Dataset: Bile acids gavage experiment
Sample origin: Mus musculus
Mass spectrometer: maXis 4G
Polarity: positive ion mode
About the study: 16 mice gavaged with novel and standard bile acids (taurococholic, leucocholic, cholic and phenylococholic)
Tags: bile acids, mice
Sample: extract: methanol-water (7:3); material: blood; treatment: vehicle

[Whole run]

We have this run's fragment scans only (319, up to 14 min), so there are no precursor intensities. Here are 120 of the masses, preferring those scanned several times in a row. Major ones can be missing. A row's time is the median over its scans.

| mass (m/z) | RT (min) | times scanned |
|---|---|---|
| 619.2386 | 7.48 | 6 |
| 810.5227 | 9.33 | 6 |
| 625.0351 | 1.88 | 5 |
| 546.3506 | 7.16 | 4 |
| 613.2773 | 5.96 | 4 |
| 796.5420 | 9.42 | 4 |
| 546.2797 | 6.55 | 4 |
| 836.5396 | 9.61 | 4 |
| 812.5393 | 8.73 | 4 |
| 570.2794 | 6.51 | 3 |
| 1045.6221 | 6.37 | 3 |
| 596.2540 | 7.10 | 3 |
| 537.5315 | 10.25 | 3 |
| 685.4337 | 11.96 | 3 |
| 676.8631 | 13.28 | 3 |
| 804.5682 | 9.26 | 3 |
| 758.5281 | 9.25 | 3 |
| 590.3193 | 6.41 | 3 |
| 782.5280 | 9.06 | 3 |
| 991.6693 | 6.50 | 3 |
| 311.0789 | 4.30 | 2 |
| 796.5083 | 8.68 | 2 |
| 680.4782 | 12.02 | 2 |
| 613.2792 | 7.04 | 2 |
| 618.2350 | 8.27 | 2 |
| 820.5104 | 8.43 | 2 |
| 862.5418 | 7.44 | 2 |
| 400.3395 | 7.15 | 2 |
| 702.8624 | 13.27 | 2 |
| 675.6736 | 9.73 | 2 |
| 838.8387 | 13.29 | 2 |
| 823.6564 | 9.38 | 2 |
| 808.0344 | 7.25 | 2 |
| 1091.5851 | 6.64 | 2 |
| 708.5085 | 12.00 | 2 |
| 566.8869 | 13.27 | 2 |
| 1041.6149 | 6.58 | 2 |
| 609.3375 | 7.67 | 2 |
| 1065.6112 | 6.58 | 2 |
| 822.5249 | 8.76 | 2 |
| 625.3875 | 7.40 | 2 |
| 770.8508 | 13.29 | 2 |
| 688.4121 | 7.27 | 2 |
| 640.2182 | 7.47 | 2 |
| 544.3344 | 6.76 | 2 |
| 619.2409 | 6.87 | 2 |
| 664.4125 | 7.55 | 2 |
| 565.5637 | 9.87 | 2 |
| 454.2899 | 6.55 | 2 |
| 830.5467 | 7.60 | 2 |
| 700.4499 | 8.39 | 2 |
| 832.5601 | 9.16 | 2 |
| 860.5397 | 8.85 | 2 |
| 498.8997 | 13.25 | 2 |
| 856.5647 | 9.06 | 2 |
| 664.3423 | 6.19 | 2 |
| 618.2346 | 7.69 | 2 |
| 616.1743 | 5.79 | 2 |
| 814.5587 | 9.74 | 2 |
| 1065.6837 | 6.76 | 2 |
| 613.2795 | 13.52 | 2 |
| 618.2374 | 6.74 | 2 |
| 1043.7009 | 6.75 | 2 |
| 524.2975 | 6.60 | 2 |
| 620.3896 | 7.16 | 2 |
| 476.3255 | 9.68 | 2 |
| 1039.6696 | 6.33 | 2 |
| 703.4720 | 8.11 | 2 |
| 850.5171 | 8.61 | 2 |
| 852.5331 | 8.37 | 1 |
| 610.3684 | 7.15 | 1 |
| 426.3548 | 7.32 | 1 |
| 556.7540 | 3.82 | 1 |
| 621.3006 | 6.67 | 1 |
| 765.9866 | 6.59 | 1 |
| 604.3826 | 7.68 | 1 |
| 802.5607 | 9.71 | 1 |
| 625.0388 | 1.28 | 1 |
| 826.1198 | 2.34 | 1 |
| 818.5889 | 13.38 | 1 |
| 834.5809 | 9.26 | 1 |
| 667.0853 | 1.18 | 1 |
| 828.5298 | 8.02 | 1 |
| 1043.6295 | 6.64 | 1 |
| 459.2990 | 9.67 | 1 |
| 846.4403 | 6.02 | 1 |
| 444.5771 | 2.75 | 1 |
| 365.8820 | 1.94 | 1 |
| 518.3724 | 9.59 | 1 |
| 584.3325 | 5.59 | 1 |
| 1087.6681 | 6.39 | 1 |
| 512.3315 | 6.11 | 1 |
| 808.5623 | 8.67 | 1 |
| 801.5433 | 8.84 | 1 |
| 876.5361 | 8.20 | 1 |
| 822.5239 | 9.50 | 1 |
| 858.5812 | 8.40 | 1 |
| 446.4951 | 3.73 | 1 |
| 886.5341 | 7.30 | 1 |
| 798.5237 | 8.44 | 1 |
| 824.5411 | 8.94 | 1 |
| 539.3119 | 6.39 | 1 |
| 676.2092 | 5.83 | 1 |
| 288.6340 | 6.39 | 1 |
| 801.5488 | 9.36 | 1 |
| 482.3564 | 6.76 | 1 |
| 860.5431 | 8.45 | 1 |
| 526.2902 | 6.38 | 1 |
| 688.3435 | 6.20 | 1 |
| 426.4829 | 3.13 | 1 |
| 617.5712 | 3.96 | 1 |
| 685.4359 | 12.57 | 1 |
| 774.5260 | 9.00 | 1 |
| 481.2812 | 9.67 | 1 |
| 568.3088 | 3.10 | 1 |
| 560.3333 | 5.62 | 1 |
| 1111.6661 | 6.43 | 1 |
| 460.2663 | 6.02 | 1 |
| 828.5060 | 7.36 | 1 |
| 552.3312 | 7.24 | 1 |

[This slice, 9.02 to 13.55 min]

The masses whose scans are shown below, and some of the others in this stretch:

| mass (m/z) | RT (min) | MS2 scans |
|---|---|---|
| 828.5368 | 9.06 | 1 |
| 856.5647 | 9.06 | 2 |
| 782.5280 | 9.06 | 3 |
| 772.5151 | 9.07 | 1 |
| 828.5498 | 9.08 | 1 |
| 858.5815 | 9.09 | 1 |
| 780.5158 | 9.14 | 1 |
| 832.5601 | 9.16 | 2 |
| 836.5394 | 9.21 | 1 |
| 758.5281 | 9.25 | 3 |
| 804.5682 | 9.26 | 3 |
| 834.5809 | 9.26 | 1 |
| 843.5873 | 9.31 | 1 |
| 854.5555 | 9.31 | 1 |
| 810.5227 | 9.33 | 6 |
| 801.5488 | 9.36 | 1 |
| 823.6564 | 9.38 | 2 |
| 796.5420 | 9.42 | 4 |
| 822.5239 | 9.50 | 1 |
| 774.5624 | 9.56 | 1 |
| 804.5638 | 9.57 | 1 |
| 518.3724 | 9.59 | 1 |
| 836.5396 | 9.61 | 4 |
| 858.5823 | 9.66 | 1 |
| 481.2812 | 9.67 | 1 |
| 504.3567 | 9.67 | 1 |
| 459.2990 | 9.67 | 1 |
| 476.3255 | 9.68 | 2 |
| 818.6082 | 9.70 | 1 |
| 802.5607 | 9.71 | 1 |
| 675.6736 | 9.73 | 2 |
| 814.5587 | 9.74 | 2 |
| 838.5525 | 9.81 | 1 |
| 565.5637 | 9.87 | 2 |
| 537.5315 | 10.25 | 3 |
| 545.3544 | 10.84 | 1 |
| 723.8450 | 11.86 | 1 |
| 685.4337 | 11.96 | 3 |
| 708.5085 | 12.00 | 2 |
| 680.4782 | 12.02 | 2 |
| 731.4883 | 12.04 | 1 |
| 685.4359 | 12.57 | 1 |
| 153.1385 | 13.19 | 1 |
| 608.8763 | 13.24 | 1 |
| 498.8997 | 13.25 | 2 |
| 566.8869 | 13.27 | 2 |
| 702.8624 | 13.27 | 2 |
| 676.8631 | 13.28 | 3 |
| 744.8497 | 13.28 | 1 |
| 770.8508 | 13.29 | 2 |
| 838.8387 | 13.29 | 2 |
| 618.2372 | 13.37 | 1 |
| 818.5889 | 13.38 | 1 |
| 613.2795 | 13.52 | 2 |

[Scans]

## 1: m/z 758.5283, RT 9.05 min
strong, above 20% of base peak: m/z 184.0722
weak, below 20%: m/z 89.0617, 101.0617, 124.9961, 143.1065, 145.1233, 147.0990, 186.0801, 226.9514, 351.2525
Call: Best ion formula, uncertain: C41H77NO9P+.
Peaks:
143.1065 C8H15O2+
145.1233 C8H17O2+
351.2525 C21H35O4+

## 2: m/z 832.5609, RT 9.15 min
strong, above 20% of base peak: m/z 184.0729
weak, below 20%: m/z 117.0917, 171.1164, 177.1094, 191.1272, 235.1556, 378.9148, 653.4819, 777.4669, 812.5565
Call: Best ion formula, uncertain: C44H83NO11P+. Estimated probability 0.58.
Peaks:
117.0917 C6H13O2+
171.1164 C13H15+
191.1272 C9H19O4+
235.1556 C11H23O5+
Structure candidates for C44H82NO11P [M+H]+, most likely first:
0.22 p-isopgf2-pc, CCCCCCCCCCCCCCCC(=O)OCC(COP(=O)([O-])OCC[N+](C)(C)C)OC(=O)CCCC=CCC1C(O)CC(O)C1C=CC(O)CCCCC
0.03 CCCCCCCCCCCCCCCCOCC(COP(=O)([O-])OCC[N+](C)(C)C)OC(=O)CCCC=CCC1C2CC(OO2)C1C=CC(CCCCC)OO
0.75 not listed

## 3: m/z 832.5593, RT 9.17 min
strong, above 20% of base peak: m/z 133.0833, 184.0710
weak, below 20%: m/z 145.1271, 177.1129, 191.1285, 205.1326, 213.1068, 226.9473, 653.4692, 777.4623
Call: Best ion formula, uncertain: C44H83NO11P+. This scan alone may not settle the call.

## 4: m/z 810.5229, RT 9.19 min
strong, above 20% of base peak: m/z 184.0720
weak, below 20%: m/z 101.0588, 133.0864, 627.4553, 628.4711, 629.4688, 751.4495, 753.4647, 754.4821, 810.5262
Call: Likely formula C44H76NO10P ([M+H]+, ion C44H77NO10P+). Estimated probability 0.77. Likely class: Glycerophospholipids. This scan alone may not settle the call.
Peaks:
101.0588 C5H9O2+
627.4553 C39H64O4P+
629.4688 C39H66O4P+
753.4647 C40H68NO10P+•
810.5262 C44H77NO10P+ precursor
Structure candidates, most likely first:
0.16 PC(DiMe(9,3)/DiMe(9,3)), CCCc1oc(CCCCCCCCC(=O)OCC(COP(=O)(O)OCC[N+](C)(C)C)OC(=O)CCCCCCCCc2oc(CCC)c(C)c2C)c(C)c1C as [M]+
0.09 CCCCCCCCCCCCCCCC(=O)OCC(COP(=O)(O)OCC[N+](C)(C)C)OC(=O)CCCC=CCC1C=CC(=O)C1=CC1OC1CCCCC as [M+H]+
0.06 CCCCCC(=O)C=CC=CCCCCCCCC(=O)OC(COC(=O)CCCCCCCCc1oc(CCC)c(C)c1C)COP(=O)(O)OCC[N+](C)(C)C as [M+H]+
0.06 CCCCCC=CCC1C=CC(=O)C1=CC1OC1CCCC(=O)OC(COC(=O)CCCCCCCCCCCCCCC)COP(=O)(O)OCC[N+](C)(C)C as [M]+
0.06 CCCCCC(=O)C=CC=CCCCCCCCC(=O)OCC(COP(=O)(O)OCC[N+](C)(C)C)OC(=O)CCCCCCCCc1oc(CCC)c(C)c1C as [M+H]+
0.57 not listed

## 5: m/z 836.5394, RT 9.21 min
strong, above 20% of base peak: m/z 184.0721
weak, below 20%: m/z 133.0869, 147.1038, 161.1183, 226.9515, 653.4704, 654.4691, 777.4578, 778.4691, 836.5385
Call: Best ion formula, uncertain: C46H79NO10P+. Estimated probability 0.58.
Peaks:
147.1038 C10H13N+•
161.1183 C8H17O3+
653.4704 C41H66O4P+
778.4691 C42H69NO10P+ loss of C4H10
836.5385 C46H79NO10P+ precursor

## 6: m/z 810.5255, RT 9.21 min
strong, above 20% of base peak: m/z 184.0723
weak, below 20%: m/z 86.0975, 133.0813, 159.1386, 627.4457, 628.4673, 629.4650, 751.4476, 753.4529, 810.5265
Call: The ion is C44H77NO10P+. Estimated probability 0.93. Likely class: Glycerophospholipids.
Peaks:
86.0975 C5H12N+
159.1386 C9H19O2+
753.4529 C40H68NO10P+•
810.5265 C44H77NO10P+ precursor
Structure candidates, most likely first:
0.20 PC(DiMe(9,3)/DiMe(9,3)), CCCc1oc(CCCCCCCCC(=O)OCC(COP(=O)(O)OCC[N+](C)(C)C)OC(=O)CCCCCCCCc2oc(CCC)c(C)c2C)c(C)c1C as [M]+
0.12 CCCCCCCCCCCCCCCC(=O)OCC(COP(=O)(O)OCC[N+](C)(C)C)OC(=O)CCCC=CCC1C=CC(=O)C1=CC1OC1CCCCC as [M+H]+
0.08 CCCCCC(=O)C=CC=CCCCCCCCC(=O)OC(COC(=O)CCCCCCCCc1oc(CCC)c(C)c1C)COP(=O)(O)OCC[N+](C)(C)C as [M+H]+
0.07 CCCCCC=CCC1C=CC(=O)C1=CC1OC1CCCC(=O)OC(COC(=O)CCCCCCCCCCCCCCC)COP(=O)(O)OCC[N+](C)(C)C as [M]+
0.07 CCCCCC(=O)C=CC=CCCCCCCCC(=O)OCC(COP(=O)(O)OCC[N+](C)(C)C)OC(=O)CCCCCCCCc1oc(CCC)c(C)c1C as [M+H]+
0.46 not listed

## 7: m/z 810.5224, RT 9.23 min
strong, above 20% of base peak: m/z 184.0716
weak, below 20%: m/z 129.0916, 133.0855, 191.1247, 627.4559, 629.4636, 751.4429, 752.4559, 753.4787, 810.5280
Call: The ion is C44H77NO10P+. This scan alone may not settle the call.

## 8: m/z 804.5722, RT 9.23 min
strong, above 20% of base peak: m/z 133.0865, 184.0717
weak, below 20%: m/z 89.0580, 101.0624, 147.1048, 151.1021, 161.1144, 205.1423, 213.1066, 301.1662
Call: Best ion formula, uncertain: C43H83NO10P+. This scan alone may not settle the call.

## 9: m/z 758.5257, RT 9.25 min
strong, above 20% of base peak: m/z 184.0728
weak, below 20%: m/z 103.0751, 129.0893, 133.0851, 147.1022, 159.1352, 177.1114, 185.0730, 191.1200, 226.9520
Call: Best ion formula, uncertain: C41H77NO9P+.
Peaks:
103.0751 C5H11O2+
147.1022 C7H15O3+

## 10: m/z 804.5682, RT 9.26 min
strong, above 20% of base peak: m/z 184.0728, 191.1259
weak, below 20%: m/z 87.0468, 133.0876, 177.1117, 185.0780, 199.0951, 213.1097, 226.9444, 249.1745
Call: Likely formula C43H82NO10P ([M+H]+, ion C43H83NO10P+). Estimated probability 0.74. Likely class: Glycerophospholipids.

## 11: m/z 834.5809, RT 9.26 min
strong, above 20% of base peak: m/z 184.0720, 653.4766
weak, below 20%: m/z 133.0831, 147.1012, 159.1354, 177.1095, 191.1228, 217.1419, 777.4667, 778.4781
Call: Best ion formula, uncertain: C44H85NO11P+. Estimated probability 0.79.
Peaks:
147.1012 C7H15O3+

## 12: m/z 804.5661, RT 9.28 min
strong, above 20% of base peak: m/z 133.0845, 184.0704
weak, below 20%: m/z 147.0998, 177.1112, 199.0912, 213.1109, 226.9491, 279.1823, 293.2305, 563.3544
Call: Best ion formula, uncertain: C43H83NO10P+. This scan alone may not settle the call.

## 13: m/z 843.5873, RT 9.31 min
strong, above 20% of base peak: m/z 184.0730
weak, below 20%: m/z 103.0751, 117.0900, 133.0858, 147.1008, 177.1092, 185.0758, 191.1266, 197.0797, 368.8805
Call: Best ion formula, uncertain: C46H85NO10P+. What was isolated is the M+1 isotope of that ion. Estimated probability 0.58.

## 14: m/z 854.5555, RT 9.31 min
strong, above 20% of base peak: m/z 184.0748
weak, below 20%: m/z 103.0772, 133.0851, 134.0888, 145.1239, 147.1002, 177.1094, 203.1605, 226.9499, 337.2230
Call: Best ion formula, uncertain: C48H82NNaO8P+. This scan alone may not settle the call. Estimated probability 0.82.

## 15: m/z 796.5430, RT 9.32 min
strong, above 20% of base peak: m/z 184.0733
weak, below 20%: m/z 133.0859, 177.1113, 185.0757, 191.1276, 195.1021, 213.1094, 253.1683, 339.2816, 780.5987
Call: Likely formula C44H78NO9P ([M+H]+, ion C44H79NO9P+). Estimated probability 0.74. Likely class: Glycerophospholipids.
Peaks:
191.1276 C9H19O4+
195.1021 C11H15O3+

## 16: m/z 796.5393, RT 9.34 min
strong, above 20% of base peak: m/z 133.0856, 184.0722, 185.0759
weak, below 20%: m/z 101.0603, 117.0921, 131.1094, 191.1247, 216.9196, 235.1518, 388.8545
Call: Best ion formula, uncertain: C44H79NO9P+. Estimated probability 0.56.
Peaks:
101.0603 C5H9O2+
117.0921 C6H13O2+

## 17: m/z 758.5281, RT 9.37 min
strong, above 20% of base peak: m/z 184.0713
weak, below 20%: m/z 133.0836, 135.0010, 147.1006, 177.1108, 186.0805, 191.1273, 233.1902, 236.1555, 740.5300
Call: Best ion formula, uncertain: C41H77NO9P+. This scan alone may not settle the call.

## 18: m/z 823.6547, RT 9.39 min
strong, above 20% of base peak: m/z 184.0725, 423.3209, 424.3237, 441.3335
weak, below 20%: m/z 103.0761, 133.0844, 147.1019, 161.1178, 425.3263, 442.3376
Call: Fragments with one fitting formula: 103.0761 C5H11O2+. No formula scored well. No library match.

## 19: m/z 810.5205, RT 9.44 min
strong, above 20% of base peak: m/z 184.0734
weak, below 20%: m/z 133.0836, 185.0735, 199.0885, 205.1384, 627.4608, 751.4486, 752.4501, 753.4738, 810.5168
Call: Best ion formula, uncertain: C44H77NO10P+. Estimated probability 0.79. Likely class: Glycerophospholipids.
Peaks:
752.4501 C40H67NO10P+ loss of C4H10
753.4738 C41H70O10P+ loss of C3H7N
Structure candidates, most likely first:
0.07 CCCCCC=CCC1C(=CC2OC2CCCC(=O)OC(COC(=O)CCCCCCCCCCCCCCC)COP(=O)([O-])OCC[N+](C)(C)C)C(=O)CC1O as [M+H-H2O]+
0.04 CCCCCC=CCC1C=CC(=O)C1=CC1OC1CCCC(=O)OC(COC(=O)CCCCCCCCCCCCCCC)COP(=O)(O)OCC[N+](C)(C)C as [M]+
0.89 not listed

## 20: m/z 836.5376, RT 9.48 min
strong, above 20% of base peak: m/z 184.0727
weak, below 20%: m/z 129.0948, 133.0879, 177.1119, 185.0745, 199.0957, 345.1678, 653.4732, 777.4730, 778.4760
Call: Likely formula C46H78NO10P ([M+H]+, ion C46H79NO10P+). Estimated probability 0.79. Likely class: Glycerophospholipids.
Peaks:
199.0957 C10H15O4+
777.4730 C43H70O10P+ loss of C3H9N

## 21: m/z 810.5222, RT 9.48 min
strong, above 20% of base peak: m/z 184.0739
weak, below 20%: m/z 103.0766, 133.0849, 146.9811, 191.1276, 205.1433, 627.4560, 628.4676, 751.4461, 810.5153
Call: Probably PC 36:6;O2, C44H76NO10P, as [M+H]+. Estimated probability 0.74.
Peaks:
103.0766 C5H11O2+
191.1276 C9H19O4+
205.1433 C10H21O4+

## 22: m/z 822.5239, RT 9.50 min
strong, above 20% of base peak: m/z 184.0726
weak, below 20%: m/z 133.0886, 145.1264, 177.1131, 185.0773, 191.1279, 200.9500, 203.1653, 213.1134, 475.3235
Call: Probably PS 39:6, C45H76NO10P, as [M+H]+. Estimated probability 0.74.
Peaks:
191.1279 C9H19O4+
203.1653 C11H23O3+
213.1134 C11H17O4+

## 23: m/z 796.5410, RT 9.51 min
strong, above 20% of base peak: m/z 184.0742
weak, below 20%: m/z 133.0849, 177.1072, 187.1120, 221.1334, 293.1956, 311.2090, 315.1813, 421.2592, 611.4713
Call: Likely formula C44H78NO9P ([M+H]+, ion C44H79NO9P+). Estimated probability 0.74.
Peaks:
187.1120 C13H15O+
221.1334 C17H17+
293.1956 C14H29O6+
315.1813 C16H27O6+
421.2592 C24H37O6+

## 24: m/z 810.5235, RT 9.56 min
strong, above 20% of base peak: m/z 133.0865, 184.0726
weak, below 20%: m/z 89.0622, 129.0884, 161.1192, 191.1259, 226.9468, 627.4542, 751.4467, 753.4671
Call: Best ion formula, uncertain: C44H77NO10P+. Estimated probability 0.80. Likely class: Glycerophospholipids.
Peaks:
627.4542 C39H64O4P+
753.4671 C41H70O10P+ loss of C3H7N
Structure candidates, most likely first:
0.07 CCCCCC=CCC1C(=CC2OC2CCCC(=O)OC(COC(=O)CCCCCCCCCCCCCCC)COP(=O)([O-])OCC[N+](C)(C)C)C(=O)CC1O as [M+H-H2O]+
0.04 CCCCCC=CCC1C=CC(=O)C1=CC1OC1CCCC(=O)OC(COC(=O)CCCCCCCCCCCCCCC)COP(=O)(O)OCC[N+](C)(C)C as [M]+
0.03 CCCCCC=CCC1C=CC(=O)C1=CC1OC1CCCC(=O)OC(COC(=O)CCCCCCCCCCCCCCC)COP(=O)([O-])OCC[N+](C)(C)C as [M+H]+
0.03 CCCCCCCCCCCCCCCC(=O)OCC(COP(=O)([O-])OCC[N+](C)(C)C)OC(=O)CCCC=CCC1C=CC(=O)C1=CC1OC1CCCCC as [M+H]+
0.83 not listed

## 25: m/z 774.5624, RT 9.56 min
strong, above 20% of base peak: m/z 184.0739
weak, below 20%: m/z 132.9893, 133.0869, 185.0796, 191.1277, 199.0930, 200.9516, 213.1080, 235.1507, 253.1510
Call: Likely formula C42H80NO9P ([M+H]+, ion C42H81NO9P+). Estimated probability 0.74. Likely class: Glycerophospholipids.
Peaks:
191.1277 C9H19O4+

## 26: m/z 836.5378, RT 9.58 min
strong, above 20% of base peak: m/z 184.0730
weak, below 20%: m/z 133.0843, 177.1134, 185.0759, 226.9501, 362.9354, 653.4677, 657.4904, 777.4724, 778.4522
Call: Probably PC 38:7;O2, C46H78NO10P, as [M+H]+. Estimated probability 0.74.
Peaks:
777.4724 C43H70O10P+ loss of C3H9N

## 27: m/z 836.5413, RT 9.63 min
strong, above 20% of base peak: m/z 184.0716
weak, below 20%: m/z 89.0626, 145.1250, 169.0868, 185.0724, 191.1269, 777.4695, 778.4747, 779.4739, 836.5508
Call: Best ion formula, uncertain: C46H79NO10P+.

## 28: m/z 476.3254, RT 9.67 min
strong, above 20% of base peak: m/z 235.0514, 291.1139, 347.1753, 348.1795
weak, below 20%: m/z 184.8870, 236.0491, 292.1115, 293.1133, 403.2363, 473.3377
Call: Tentatively bis(2,4-ditert-butylphenyl) hydrogen phosphite, CC(C)(C)c1ccc(OP(O)Oc2ccc(C(C)(C)C)cc2C(C)(C)C)c(C(C)(C)C)c1 (C28H43O3P, [M+NH4]+). Estimated probability 0.57. Likely class: Benzene and substituted derivatives.
Peaks:
235.0514 C12H12O3P+
291.1139 C16H20O3P+
292.1115 C15H19NO3P+
347.1753 C20H28O3P+
Structure candidates for C28H43O3P [M+NH4]+, most likely first:
0.57 bis(2,4-ditert-butylphenyl) hydrogen phosphite, CC(C)(C)c1ccc(OP(O)Oc2ccc(C(C)(C)C)cc2C(C)(C)C)c(C(C)(C)C)c1
0.43 not listed

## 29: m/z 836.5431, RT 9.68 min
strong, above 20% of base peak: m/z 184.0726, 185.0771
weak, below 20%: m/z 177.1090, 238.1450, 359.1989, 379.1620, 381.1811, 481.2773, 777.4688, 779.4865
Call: Tentatively the lipid PC 38:7;O2 (C46H78NO10P, [M+H]+). This scan alone may not settle the call. Estimated probability 0.66.
Peaks:
238.1450 C13H20NO3+
381.1811 C20H30O5P+
777.4688 C43H70O10P+ loss of C3H9N
779.4865 C43H72O10P+ loss of C3H7N

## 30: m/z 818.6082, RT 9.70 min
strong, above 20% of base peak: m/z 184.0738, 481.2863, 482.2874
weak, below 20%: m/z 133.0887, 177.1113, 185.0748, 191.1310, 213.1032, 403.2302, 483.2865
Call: Likely formula C48H84NO7P ([M+H]+, ion C48H85NO7P+). This scan alone may not settle the call. Estimated probability 0.80.

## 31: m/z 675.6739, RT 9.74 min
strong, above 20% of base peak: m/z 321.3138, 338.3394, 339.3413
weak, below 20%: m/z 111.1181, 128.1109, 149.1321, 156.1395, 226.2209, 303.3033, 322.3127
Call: The ion is C44H87N2O2+. This scan alone may not settle the call.

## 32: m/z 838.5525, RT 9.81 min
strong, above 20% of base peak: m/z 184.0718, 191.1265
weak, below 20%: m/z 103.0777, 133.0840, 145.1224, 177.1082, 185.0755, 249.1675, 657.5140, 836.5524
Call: No formula scored well. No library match.

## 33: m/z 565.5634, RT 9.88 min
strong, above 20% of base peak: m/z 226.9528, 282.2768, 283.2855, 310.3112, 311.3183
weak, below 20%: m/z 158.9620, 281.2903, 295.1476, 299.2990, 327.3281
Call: Best ion formula, uncertain: C36H73N2O2+.

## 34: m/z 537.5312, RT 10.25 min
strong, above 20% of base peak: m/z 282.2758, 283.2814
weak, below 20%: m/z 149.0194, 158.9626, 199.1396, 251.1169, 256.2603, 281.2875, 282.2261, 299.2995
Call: The ion is C34H69N2O2+. This scan alone may not settle the call. Some main peaks are unassigned, so the spectrum may be mixed.

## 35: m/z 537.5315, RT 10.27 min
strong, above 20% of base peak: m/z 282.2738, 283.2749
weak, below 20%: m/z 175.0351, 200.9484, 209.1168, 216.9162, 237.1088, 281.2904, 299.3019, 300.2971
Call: Best ion formula, uncertain: C34H69N2O2+. This scan alone may not settle the call. Some main peaks are unassigned, so the spectrum may be mixed.

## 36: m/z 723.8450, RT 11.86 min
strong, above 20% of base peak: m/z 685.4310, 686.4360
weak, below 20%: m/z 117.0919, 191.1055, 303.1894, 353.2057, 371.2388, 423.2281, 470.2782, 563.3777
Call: Fragments with one fitting formula: 117.0919 C6H13O2+. No formula scored well. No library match.

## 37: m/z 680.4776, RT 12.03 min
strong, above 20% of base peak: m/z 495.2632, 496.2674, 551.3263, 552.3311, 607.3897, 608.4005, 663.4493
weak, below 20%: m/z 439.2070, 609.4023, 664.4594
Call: [M+NH4]+ of C42H63O4P, probably Tris(2,4-di-tert-butylphenyl)phosphate, CC(C)(C)c1ccc(OP(=O)(Oc2ccc(C(C)(C)C)cc2C(C)(C)C)Oc2ccc(C(C)(C)C)cc2C(C)(C)C)c(C(C)(C)C)c1. Estimated probability 0.75. Likely class: Organic phosphoric acids and derivatives.
Peaks:
439.2070 C26H32O4P+
495.2632 C30H40O4P+
551.3263 C34H48O4P+
607.3897 C38H56O4P+ loss of C4H11N
608.4005 C38H57O4P+•
664.4594 C42H65O4P+•
Structure candidates for C42H63O4P [M+NH4]+, most likely first:
0.75 Tris(2,4-di-tert-butylphenyl)phosphate, CC(C)(C)c1ccc(OP(=O)(Oc2ccc(C(C)(C)C)cc2C(C)(C)C)Oc2ccc(C(C)(C)C)cc2C(C)(C)C)c(C(C)(C)C)c1
0.25 not listed

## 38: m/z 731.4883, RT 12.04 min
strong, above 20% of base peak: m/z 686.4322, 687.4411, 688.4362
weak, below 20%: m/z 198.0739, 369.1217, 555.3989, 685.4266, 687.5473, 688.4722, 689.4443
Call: Losses from the precursor: C3H6 to 689.4443, C2H7N to 686.4322. No formula scored well. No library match.

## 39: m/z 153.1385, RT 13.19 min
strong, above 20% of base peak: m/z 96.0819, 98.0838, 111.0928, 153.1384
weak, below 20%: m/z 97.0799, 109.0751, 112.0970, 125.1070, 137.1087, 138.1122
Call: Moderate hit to 1,8-Diazabicyclo[5.4.0]undec-7-ene, C1CCC2=NCCCN2CC1; C9H16N2 as [M+H]+. The formula is firmer than the structure. (Azepanes).
Peaks:
96.0819 C6H10N+ loss of C3H7N
109.0751 C6H9N2+ loss of C3H8
111.0928 C6H11N2+ loss of C3H6
125.1070 C7H13N2+ loss of C2H4
137.1087 C8H13N2+ loss of CH4
153.1384 C9H17N2+ precursor

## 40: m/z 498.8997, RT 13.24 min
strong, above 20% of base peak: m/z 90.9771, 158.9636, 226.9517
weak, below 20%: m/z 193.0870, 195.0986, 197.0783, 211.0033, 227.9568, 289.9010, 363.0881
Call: Reads as salt cluster ion. Estimated probability 0.96.

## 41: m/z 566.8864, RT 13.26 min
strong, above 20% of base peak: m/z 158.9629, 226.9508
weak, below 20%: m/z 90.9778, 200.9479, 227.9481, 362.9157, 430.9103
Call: Reads as salt cluster ion. Estimated probability 0.80.

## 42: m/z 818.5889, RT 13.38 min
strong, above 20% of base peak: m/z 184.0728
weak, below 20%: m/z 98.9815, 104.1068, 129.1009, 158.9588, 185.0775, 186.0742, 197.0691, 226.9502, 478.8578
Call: Likely formula C44H84NO10P ([M+H]+, ion C44H85NO10P+). Estimated probability 0.71.
Peaks:
104.1068 C5H14NO+
197.0691 C9H11NO4+•

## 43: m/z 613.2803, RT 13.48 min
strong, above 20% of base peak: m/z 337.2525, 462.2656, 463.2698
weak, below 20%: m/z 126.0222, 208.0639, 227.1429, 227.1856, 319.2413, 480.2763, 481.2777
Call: Tentatively 3-Sulfocholyltaurine, CC(CCC(=O)NCCS(=O)(=O)O)C1CCC2C3C(O)CC4CC(OS(=O)(=O)O)CCC4(C)C3CC(O)C12C or a related isomer (C26H45NO10S2, [M+NH4]+). Estimated probability 0.52. Likely class: Steroids and steroid derivatives.
Peaks:
126.0222 C2H8NO3S+
208.0639 C7H14NO4S+
227.1429 C16H19O+
Structure candidates for C26H45NO10S2 [M+NH4]+, most likely first:
0.14 3-Sulfocholyltaurine, CC(CCC(=O)NCCS(=O)(=O)O)C1CCC2C3C(O)CC4CC(OS(=O)(=O)O)CCC4(C)C3CC(O)C12C
0.14 CC(CCC(=O)NCCS(=O)(=O)O)C1CCC2C3C(OS(=O)(=O)O)CC4CC(O)CCC4(C)C3CC(O)C12C
0.03 CC(CCC(=O)NCCS(=O)(=O)O)C1CCC2C3C(O)CC4CC(O)CCC4(C)C3CC(OS(=O)(=O)O)C12C (in silico)
0.69 not listed

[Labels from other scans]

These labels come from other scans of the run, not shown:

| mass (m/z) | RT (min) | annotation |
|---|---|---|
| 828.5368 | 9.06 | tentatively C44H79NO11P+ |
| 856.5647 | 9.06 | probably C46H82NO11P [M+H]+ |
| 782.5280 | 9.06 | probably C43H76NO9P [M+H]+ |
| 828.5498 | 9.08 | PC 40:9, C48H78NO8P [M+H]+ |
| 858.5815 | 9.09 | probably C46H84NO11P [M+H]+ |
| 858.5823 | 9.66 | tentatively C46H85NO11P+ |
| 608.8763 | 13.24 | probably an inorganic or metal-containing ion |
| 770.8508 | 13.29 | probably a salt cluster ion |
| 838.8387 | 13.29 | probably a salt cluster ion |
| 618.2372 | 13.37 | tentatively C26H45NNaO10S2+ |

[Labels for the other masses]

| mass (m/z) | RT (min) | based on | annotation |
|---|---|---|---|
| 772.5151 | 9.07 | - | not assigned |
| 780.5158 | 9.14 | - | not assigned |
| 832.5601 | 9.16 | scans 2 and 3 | tentatively C44H83NO11P+ |
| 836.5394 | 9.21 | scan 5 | tentatively C46H79NO10P+ |
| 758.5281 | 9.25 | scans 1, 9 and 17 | tentatively C41H77NO9P+ |
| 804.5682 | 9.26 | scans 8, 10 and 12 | probably C43H82NO10P [M+H]+ |
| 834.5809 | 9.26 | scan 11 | tentatively C44H85NO11P+ |
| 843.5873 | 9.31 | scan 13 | perhaps an isotope peak of C46H85NO10P+ |
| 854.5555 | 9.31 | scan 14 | tentatively C48H82NNaO8P+ |
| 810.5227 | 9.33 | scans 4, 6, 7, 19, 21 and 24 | likely PC 36:6;O2, C44H76NO10P [M+H]+ |
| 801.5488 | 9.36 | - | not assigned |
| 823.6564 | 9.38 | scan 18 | not assigned |
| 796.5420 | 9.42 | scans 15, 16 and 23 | probably C44H78NO9P [M+H]+ |
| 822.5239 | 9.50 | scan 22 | likely PS 39:6, C45H76NO10P [M+H]+ |
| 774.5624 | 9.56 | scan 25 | probably C42H80NO9P [M+H]+ |
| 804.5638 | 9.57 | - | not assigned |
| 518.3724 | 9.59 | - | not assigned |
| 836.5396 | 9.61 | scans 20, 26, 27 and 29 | likely PC 38:7;O2, C46H78NO10P [M+H]+ |
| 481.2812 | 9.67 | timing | probably [M+Na]+ of the molecule that gives 476.3255 (C28H43O3P), usually a lab contaminant |
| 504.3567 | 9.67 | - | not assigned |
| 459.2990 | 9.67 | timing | probably [M+H]+ of the molecule that gives 476.3255 (C28H43O3P), usually a lab contaminant |
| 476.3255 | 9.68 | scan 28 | tentatively bis(2,4-ditert-butylphenyl) hydrogen phosphite, C28H43O3P [M+NH4]+, usually a lab contaminant |
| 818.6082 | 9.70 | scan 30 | probably C48H84NO7P [M+H]+ |
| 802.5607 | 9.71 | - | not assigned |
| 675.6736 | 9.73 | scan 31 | probably C44H87N2O2+ |
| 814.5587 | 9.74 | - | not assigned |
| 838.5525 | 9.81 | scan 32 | not assigned |
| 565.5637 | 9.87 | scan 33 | tentatively C36H73N2O2+ |
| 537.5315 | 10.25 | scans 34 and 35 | probably C34H69N2O2+ (the spectrum may be mixed) |
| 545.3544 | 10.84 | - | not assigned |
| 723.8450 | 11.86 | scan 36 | not assigned |
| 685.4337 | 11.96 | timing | probably [M+Na]+ of the molecule that gives 680.4782 (likely Tris(2,4-di-tert-butylphenyl)phosphate), usually a lab contaminant |
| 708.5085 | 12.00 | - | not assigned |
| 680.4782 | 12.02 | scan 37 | likely Tris(2,4-di-tert-butylphenyl)phosphate, C42H63O4P [M+NH4]+, usually a lab contaminant |
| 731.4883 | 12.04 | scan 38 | not assigned |
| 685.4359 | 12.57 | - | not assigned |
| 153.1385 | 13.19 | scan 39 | tentatively 1,8-Diazabicyclo[5.4.0]undec-7-ene or an isomer, C9H16N2 [M+H]+, usually a lab contaminant |
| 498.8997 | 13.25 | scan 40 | probably a salt cluster ion |
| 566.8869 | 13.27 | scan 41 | probably a salt cluster ion |
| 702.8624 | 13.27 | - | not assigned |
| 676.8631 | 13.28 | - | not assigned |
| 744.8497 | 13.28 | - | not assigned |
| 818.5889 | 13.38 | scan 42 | probably C44H84NO10P [M+H]+ |
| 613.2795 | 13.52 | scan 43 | tentatively 3-Sulfocholyltaurine or an isomer, C26H45NO10S2 [M+NH4]+ |

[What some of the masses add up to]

- At 9.68 min, 3 masses probably come from one molecule, tentatively bis(2,4-ditert-butylphenyl) hydrogen phosphite (C28H43O3P), usually a lab contaminant: 476.3255 [M+NH4]+, 459.2990 [M+H]+ and 481.2812 [M+Na]+.
- At 12.02 min, 2 masses probably come from one molecule, likely Tris(2,4-di-tert-butylphenyl)phosphate (C42H63O4P), usually a lab contaminant: 680.4782 [M+NH4]+ and 685.4337 [M+Na]+.